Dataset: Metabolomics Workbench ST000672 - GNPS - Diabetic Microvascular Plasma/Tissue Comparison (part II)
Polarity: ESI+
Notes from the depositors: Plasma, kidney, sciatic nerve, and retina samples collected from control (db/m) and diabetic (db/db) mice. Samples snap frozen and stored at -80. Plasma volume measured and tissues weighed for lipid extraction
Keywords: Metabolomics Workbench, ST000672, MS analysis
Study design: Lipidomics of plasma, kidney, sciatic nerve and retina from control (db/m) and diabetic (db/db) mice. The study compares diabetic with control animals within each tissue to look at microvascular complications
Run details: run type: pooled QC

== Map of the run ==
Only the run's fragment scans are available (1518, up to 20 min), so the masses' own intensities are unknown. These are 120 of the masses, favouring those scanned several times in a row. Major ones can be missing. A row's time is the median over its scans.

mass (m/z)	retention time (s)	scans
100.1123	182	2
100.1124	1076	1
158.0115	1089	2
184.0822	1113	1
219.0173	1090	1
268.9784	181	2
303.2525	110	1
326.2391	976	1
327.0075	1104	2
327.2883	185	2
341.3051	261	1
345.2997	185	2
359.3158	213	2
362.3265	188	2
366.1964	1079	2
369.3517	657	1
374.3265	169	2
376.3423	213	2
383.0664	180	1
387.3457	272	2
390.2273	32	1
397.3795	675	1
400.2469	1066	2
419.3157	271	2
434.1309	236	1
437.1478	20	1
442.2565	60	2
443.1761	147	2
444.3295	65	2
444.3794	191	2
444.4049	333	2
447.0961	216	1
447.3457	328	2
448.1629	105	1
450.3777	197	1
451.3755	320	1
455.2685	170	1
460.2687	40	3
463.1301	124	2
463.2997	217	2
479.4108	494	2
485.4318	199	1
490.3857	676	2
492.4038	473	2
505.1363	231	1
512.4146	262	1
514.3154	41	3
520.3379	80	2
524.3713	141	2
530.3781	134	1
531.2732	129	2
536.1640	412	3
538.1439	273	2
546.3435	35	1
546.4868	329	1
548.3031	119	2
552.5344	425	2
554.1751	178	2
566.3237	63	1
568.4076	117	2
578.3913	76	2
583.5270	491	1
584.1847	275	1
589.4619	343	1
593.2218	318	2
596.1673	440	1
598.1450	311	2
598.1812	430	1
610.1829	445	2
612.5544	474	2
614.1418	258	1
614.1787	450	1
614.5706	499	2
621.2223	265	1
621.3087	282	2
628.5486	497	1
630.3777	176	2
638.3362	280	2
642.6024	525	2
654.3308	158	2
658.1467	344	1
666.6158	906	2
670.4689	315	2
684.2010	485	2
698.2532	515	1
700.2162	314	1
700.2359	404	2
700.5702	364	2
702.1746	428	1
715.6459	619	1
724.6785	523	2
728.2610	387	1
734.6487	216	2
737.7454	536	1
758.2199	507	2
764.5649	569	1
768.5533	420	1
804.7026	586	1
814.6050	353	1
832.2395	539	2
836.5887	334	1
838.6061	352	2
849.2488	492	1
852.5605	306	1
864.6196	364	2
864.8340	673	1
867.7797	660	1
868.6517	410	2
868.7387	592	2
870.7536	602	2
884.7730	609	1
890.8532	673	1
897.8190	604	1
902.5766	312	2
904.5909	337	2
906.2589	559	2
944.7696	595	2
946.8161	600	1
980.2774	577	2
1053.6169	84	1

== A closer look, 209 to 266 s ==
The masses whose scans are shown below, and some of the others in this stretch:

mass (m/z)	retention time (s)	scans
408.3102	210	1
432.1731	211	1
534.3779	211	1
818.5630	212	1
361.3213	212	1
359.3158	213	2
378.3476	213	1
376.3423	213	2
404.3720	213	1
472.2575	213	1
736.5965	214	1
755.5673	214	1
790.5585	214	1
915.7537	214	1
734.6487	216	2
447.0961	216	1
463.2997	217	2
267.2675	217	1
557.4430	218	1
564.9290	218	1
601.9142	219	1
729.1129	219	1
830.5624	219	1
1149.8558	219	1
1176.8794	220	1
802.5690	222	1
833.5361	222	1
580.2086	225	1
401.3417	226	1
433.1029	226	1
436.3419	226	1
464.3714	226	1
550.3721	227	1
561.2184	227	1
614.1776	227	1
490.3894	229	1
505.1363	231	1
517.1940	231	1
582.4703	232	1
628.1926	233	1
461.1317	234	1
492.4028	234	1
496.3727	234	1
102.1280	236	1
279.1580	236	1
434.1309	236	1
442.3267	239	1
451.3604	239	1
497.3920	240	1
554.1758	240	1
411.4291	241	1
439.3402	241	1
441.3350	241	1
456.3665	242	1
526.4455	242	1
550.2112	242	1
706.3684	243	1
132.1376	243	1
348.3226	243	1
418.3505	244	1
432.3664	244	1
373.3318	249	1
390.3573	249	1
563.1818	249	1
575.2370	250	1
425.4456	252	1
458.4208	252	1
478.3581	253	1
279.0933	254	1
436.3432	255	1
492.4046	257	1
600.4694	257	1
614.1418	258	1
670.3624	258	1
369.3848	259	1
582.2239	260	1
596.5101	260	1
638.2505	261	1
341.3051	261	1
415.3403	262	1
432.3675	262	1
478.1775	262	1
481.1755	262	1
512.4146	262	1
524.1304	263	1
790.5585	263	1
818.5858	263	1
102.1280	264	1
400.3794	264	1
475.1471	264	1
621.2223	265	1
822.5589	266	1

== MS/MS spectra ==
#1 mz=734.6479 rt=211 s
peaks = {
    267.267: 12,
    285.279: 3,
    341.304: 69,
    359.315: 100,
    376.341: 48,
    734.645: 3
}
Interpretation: C42H88NO8+; most likely C21H42O4 as [2M+NH4]+. No structure assigned. This ion alone may not settle the call. Estimated probability 0.74.
Assigned peaks:
267.267: C18H35O+
341.304: C21H41O3+
359.315: C21H43O4+
376.341: C21H46NO4+
734.645: C42H88NO8+ precursor

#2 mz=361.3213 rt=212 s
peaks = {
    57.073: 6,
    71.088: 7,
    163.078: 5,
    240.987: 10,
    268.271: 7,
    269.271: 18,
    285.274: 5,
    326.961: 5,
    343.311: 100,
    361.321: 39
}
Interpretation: Ranked ion formulas (unconfirmed): C23H41N2O+ 0.93. Top candidate: [M+H]+ of C23H40N2O. Precursor loses H2O to 343.311.

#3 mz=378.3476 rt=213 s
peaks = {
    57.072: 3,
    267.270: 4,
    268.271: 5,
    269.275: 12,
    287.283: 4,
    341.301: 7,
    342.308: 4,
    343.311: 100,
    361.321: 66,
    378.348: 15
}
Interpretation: Ranked ion formulas (unconfirmed): C23H44N3O+ 0.94. Top candidate: [M+H]+ of C23H43N3O. Under C23H44N3O+: fragment formulas: 361.321 C23H41N2O+, 343.311 C23H39N2+, 267.270 C18H35O+. Precursor loses NH3 to 361.321, H2O + NH3 to 343.311.

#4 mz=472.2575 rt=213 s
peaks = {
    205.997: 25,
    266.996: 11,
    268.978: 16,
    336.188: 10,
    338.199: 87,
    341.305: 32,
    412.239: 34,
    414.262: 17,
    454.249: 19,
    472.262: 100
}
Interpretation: Precursor loses H2O to 454.249, C2H4O2 to 412.239.

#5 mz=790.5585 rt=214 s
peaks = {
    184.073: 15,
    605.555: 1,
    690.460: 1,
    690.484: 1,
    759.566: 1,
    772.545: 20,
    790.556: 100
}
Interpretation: Best ion formula, uncertain: C42H81NO10P+. Estimated probability 0.90. Likely class: Glycerophospholipids.
Assigned peaks:
184.073: C5H15NO4P+
772.545: C42H79NO9P+ loss of H2O
790.556: C42H81NO10P+ precursor

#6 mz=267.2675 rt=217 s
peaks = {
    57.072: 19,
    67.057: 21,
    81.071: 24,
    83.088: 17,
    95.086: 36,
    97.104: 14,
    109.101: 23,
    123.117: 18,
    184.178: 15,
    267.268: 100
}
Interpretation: Composition C18H35O+; not identified further. A better scan would help confirm this.

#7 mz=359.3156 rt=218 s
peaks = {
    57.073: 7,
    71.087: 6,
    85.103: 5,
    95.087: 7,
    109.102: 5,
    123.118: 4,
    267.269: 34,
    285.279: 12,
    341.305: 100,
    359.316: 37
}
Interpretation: Comes out with scan 1, and together they fit one molecule, C21H42O4, as [2M+NH4]+ there and [M+H]+ here. C21H42O4, [M+H]+: MG 18:0 or an isomer (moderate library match). Belongs to monoacylglycerol.
Assigned peaks:
95.087: C7H11+
109.102: C8H13+
123.118: C9H15+
267.269: C18H35O+ loss of C3H8O3
285.279: C18H37O2+ loss of C3H6O2
341.305: C21H41O3+ loss of H2O
359.316: C21H43O4+ precursor

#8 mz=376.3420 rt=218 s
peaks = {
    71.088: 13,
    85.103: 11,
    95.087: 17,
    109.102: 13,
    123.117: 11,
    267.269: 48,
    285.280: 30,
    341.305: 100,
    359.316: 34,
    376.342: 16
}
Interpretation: Comes out with scan 7, and the two masses fit one molecule, C21H42O4, as [M+H]+ there and [M+NH4]+ here. The ion is then C21H46NO4+.
Assigned peaks:
95.087: C7H11+
109.102: C8H13+
123.117: C9H15+
267.269: C18H35O+
285.280: C18H37O2+ loss of C3H9NO2
341.305: C21H41O3+ loss of H2O + NH3
359.316: C21H43O4+ loss of NH3
376.342: C21H46NO4+ precursor

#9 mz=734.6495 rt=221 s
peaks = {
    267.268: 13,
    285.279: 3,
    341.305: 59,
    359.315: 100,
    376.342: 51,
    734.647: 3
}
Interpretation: Elutes with scan 7, and together they fit one molecule, C21H42O4, as [M+H]+ there and [2M+NH4]+ here. A weak lead: MG 18:0, C21H42O4, [2M+NH4]+. This ion alone may not settle the call. Estimated probability 0.57.
Assigned peaks:
267.268: C18H35O+
341.305: C21H41O3+
359.315: C21H43O4+
376.342: C21H46NO4+
734.647: C42H88NO8+ precursor

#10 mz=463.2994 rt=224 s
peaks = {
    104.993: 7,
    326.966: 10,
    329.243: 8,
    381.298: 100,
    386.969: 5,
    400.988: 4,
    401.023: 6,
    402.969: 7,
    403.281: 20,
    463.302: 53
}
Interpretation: Ranked ion formulas (unconfirmed): C22H43N2O8+ 0.09. Precursor loses C2H4O2 to 403.281.

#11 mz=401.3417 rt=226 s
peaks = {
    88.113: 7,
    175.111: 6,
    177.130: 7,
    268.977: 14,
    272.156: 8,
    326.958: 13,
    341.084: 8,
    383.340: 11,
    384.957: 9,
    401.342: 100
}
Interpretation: Best ion formula, uncertain: C27H45O2+.

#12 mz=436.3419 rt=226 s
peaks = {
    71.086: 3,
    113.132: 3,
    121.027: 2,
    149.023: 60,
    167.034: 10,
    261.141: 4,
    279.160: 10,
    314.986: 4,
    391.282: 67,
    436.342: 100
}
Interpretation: C26H46NO4+; most likely C26H42O4 as [M+NH4]+. No structure assigned. A better scan would help confirm this. Estimated probability 0.77.
Assigned peaks:
71.086: C5H11+
113.132: C8H17+
149.023: C8H5O3+
167.034: C8H7O4+
279.160: C16H23O4+
436.342: C26H46NO4+ precursor

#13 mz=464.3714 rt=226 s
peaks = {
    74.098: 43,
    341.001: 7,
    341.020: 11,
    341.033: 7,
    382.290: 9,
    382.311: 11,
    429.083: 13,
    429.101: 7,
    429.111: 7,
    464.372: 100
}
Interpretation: Best ion formula, uncertain: C28H50NO4+. A better scan would help confirm this.

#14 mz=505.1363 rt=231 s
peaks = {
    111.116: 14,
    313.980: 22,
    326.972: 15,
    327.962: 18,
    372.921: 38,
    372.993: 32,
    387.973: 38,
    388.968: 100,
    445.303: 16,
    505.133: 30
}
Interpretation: By mass alone: 111.116 C8H15+.

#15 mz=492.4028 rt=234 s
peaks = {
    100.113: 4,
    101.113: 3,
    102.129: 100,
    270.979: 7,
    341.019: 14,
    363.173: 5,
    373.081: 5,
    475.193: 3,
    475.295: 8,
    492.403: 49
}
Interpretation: Best ion formula, uncertain: C30H54NO4+. A better scan would help confirm this. Estimated probability 0.78.

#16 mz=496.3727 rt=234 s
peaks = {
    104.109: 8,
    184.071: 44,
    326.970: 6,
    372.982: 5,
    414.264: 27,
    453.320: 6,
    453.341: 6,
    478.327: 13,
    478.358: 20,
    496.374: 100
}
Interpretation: Best ion formula, uncertain: C25H55NO6P+. A better scan would help confirm this.

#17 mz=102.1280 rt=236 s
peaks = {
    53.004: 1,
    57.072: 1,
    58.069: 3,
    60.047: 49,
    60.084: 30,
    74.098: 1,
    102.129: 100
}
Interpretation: Best ion formula, uncertain: C6H16N+.

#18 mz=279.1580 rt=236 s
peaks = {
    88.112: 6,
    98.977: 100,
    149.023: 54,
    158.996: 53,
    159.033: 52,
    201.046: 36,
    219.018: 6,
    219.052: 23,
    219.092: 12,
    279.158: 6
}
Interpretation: Likely calcium adduct ion: CaC10H27N2O4+. Estimated probability 0.73.

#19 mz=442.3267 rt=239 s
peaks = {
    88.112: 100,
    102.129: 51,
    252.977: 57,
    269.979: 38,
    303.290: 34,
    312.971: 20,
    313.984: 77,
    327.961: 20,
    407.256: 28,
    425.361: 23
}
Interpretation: By mass alone: 102.129 C6H16N+, 88.112 C5H14N+.

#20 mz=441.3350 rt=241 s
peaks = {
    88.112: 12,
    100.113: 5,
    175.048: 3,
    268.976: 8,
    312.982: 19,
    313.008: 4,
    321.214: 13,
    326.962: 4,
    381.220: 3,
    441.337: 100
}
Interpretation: By mass alone: 100.113 C6H14N+, 88.112 C5H14N+.

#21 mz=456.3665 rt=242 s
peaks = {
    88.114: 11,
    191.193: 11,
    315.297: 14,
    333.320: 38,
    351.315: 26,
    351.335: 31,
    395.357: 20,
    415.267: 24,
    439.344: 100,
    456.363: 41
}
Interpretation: Composition C26H50NO5+; not identified further. A better scan would help confirm this.

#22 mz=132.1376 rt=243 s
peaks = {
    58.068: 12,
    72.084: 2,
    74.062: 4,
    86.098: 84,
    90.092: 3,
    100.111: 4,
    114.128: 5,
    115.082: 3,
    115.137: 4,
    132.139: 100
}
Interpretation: Composition C7H18NO+; not identified further. A better scan would help confirm this.

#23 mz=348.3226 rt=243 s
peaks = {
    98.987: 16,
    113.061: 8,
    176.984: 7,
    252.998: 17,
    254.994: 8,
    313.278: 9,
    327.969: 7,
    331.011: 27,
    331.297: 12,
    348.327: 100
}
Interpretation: Best ion formula, uncertain: C21H43NNaO+. This ion alone may not settle the call.

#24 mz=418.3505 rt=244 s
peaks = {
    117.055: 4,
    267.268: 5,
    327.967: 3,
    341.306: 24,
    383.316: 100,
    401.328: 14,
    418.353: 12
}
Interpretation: C23H48NO5+; most likely C23H44O5 as [M+NH4]+. No structure assigned. Estimated probability 0.99. Likely class: Glycerolipids.
Assigned peaks:
267.268: C18H35O+
341.306: C21H41O3+ loss of C2H7NO2
383.316: C23H43O4+ loss of H2O + NH3
401.328: C23H45O5+ loss of NH3
418.353: C23H48NO5+ precursor

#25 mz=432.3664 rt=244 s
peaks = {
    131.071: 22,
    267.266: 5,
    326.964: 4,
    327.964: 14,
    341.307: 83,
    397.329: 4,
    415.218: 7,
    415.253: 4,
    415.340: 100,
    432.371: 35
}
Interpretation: Best ion formula, uncertain: C24H50NO5+.
Assigned peaks:
131.071: C6H11O3+
341.307: C21H41O3+ loss of C3H9NO2
415.340: C24H47O5+ loss of NH3
432.371: C24H50NO5+ precursor

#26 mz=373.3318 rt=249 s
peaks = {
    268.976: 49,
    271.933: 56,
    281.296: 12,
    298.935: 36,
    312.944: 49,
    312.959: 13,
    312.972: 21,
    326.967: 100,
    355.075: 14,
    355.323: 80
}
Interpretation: Composition C22H45O4+; not identified further. This ion alone may not settle the call.

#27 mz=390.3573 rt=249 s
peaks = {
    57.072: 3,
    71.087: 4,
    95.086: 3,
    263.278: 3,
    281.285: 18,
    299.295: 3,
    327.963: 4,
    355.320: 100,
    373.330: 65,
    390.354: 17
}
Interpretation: C22H48NO4+; most likely C22H44O4 as [M+NH4]+. No structure assigned. Estimated probability 0.95. Likely class: Glycerolipids.
Assigned peaks:
281.285: C19H37O+
355.320: C22H43O3+ loss of H2O + NH3
373.330: C22H45O4+ loss of NH3
390.354: C22H48NO4+ precursor

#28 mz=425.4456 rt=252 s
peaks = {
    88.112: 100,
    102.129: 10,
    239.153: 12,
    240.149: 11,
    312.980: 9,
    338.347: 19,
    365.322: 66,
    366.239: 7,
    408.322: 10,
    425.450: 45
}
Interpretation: By mass alone: 102.129 C6H16N+, 88.112 C5H14N+.

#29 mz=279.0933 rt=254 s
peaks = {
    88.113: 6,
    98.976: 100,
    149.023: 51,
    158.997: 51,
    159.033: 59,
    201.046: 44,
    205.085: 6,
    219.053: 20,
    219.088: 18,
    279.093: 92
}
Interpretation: Composition C18H16OP+; not identified further. Some main peaks are unassigned, so the spectrum may be mixed.

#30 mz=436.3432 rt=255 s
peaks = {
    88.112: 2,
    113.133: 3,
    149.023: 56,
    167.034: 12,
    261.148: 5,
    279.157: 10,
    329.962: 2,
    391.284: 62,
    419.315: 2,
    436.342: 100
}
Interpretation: C26H46NO4+; most likely C26H42O4 as [M+NH4]+. No structure assigned. Estimated probability 0.94. Likely class: Benzene and substituted derivatives.
Assigned peaks:
113.133: C8H17+
149.023: C8H5O3+
167.034: C8H7O4+
391.284: C24H39O4+ loss of C2H7N
436.342: C26H46NO4+ precursor

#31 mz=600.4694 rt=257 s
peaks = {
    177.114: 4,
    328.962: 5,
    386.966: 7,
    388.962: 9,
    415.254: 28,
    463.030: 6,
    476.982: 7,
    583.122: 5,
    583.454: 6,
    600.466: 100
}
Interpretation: Tentatively Polidocanol, CCCCCCCCCCCCOCCOCCOCCOCCOCCOCCOCCOCCOCCO or a related isomer (C30H62O10, [M+NH4]+).

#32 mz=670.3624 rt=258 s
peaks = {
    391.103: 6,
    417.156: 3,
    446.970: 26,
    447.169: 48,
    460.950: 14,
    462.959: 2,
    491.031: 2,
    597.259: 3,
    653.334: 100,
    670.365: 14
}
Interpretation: Ranked ion formulas (unconfirmed): C37H52NO10+ 0.12; C41H47F3N3O2+ 0.09.

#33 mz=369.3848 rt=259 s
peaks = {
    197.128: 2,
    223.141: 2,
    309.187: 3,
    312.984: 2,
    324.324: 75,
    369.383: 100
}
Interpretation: Ranked ion formulas (unconfirmed): C23H49N2O+ 0.29.

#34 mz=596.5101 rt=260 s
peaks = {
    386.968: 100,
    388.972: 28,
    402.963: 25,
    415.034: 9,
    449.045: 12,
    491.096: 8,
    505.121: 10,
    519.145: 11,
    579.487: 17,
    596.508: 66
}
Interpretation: Best ion formula, uncertain: C32H70NO8+. A better scan would help confirm this. Some main peaks are unassigned, so the spectrum may be mixed.

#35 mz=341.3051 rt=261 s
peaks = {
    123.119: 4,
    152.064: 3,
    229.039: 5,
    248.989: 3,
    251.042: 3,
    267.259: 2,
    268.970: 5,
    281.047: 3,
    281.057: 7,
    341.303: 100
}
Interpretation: Best ion formula, uncertain: C21H41O3+. The call may need more than this one scan.

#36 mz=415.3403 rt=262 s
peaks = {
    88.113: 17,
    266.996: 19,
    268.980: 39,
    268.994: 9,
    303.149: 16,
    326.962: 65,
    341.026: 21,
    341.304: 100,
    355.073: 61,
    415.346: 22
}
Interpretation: Composition C24H47O5+; not identified further. This ion alone may not settle the call.

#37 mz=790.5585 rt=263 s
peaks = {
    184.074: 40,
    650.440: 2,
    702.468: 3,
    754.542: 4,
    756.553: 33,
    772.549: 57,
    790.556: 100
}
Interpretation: Best ion formula, uncertain: C42H81NO10P+. Estimated probability 0.69.
Assigned peaks:
184.074: C5H15NO4P+
702.468: C37H69NO9P+ loss of C5H12O
754.542: C42H77NO8P+ loss of 2 H2O
772.549: C42H79NO9P+ loss of H2O
790.556: C42H81NO10P+ precursor

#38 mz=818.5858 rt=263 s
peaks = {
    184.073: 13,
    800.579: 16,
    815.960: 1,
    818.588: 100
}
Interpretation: C44H85NO10P+; most likely C44H84NO10P as [M+H]+. No structure assigned. Estimated probability 0.74. Likely class: Glycerophospholipids. A better scan would help confirm this.
Assigned peaks:
184.073: C5H15NO4P+
800.579: C44H83NO9P+ loss of H2O
818.588: C44H85NO10P+ precursor

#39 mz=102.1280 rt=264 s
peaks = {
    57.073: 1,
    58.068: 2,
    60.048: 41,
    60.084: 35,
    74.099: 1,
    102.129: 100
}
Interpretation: Best ion formula, uncertain: C6H16N+.

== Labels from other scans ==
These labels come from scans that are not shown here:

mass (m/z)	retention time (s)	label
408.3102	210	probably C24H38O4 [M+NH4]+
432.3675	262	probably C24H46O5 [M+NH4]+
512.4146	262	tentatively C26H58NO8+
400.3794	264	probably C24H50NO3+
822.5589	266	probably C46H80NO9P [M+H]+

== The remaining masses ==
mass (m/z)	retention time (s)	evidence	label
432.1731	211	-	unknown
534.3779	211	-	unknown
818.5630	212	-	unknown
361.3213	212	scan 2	unknown
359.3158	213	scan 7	tentatively MG 18:0 or an isomer, C21H42O4 [M+H]+
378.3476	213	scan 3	unknown
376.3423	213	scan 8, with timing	probably [M+NH4]+ of the molecule that gives 359.3158 (tentatively MG 18:0 or an isomer)
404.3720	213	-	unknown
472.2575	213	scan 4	unknown
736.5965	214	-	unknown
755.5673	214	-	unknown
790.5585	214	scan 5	tentatively C42H81NO10P+
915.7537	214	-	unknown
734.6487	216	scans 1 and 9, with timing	probably [2M+NH4]+ of the molecule that gives 359.3158 (tentatively MG 18:0 or an isomer)
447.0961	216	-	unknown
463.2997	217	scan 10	unknown
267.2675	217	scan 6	probably C18H35O+
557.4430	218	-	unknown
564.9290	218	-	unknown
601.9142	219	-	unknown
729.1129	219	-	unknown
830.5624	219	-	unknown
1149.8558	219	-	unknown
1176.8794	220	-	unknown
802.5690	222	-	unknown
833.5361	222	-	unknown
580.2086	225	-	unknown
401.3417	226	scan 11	tentatively C27H45O2+
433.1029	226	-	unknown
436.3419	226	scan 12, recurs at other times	probably C26H42O4 [M+NH4]+ (perhaps background, or a peak's tail)
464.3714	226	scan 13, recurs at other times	tentatively C28H50NO4+ (perhaps background, or a peak's tail)
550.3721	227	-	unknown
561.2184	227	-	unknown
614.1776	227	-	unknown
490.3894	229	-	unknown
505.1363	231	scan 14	unknown
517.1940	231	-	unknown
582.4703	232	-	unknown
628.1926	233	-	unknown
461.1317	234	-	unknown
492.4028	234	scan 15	tentatively C30H54NO4+
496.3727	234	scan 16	tentatively C25H55NO6P+
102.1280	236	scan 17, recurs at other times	tentatively C6H16N+ (perhaps background, or a peak's tail)
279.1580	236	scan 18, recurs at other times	probably a calcium adduct ion (perhaps background, or a peak's tail)
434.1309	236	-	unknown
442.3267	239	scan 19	unknown
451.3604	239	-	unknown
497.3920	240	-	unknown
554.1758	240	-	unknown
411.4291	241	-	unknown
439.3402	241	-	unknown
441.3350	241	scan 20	unknown
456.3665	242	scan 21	probably C26H50NO5+
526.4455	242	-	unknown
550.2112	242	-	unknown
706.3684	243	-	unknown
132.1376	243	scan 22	probably C7H18NO+
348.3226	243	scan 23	tentatively C21H43NNaO+
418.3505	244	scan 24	probably C23H44O5 [M+NH4]+
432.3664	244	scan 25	tentatively C24H50NO5+
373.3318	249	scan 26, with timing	probably [M+H]+ of the molecule that gives 390.3573 (C22H44O4)
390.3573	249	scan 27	probably C22H44O4 [M+NH4]+
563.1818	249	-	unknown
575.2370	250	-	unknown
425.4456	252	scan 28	unknown
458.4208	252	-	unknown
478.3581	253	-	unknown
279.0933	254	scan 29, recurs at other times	probably C18H16OP+ (the spectrum may be mixed) (perhaps background, or a peak's tail)
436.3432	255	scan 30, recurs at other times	probably C26H42O4 [M+NH4]+ (perhaps background, or a peak's tail)
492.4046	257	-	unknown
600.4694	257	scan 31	tentatively Polidocanol or an isomer, C30H62O10 [M+NH4]+, usually a lab contaminant
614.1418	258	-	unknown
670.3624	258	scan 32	unknown
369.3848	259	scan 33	unknown
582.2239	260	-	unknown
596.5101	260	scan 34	tentatively C32H70NO8+ (the spectrum may be mixed)
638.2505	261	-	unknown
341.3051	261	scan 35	tentatively C21H41O3+
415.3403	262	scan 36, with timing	probably [M+H]+ of the molecule that gives 432.3675 (C24H46O5)
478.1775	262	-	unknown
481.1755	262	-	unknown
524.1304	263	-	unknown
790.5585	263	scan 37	tentatively C42H81NO10P+
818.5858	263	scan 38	probably C44H84NO10P [M+H]+
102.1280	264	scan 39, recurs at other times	tentatively C6H16N+ (perhaps background, or a peak's tail)
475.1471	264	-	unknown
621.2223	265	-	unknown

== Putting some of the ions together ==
- At 213 s, 3 masses probably come from one molecule, tentatively MG 18:0 or an isomer (C21H42O4): 359.3158 [M+H]+, 376.3423 [M+NH4]+ and 734.6487 [2M+NH4]+.
- At 249 s, 2 masses probably come from one molecule, C22H44O4: 390.3573 [M+NH4]+ and 373.3318 [M+H]+.
- At 262 s, 2 masses probably come from one molecule, C24H46O5: 432.3675 [M+NH4]+ and 415.3403 [M+H]+.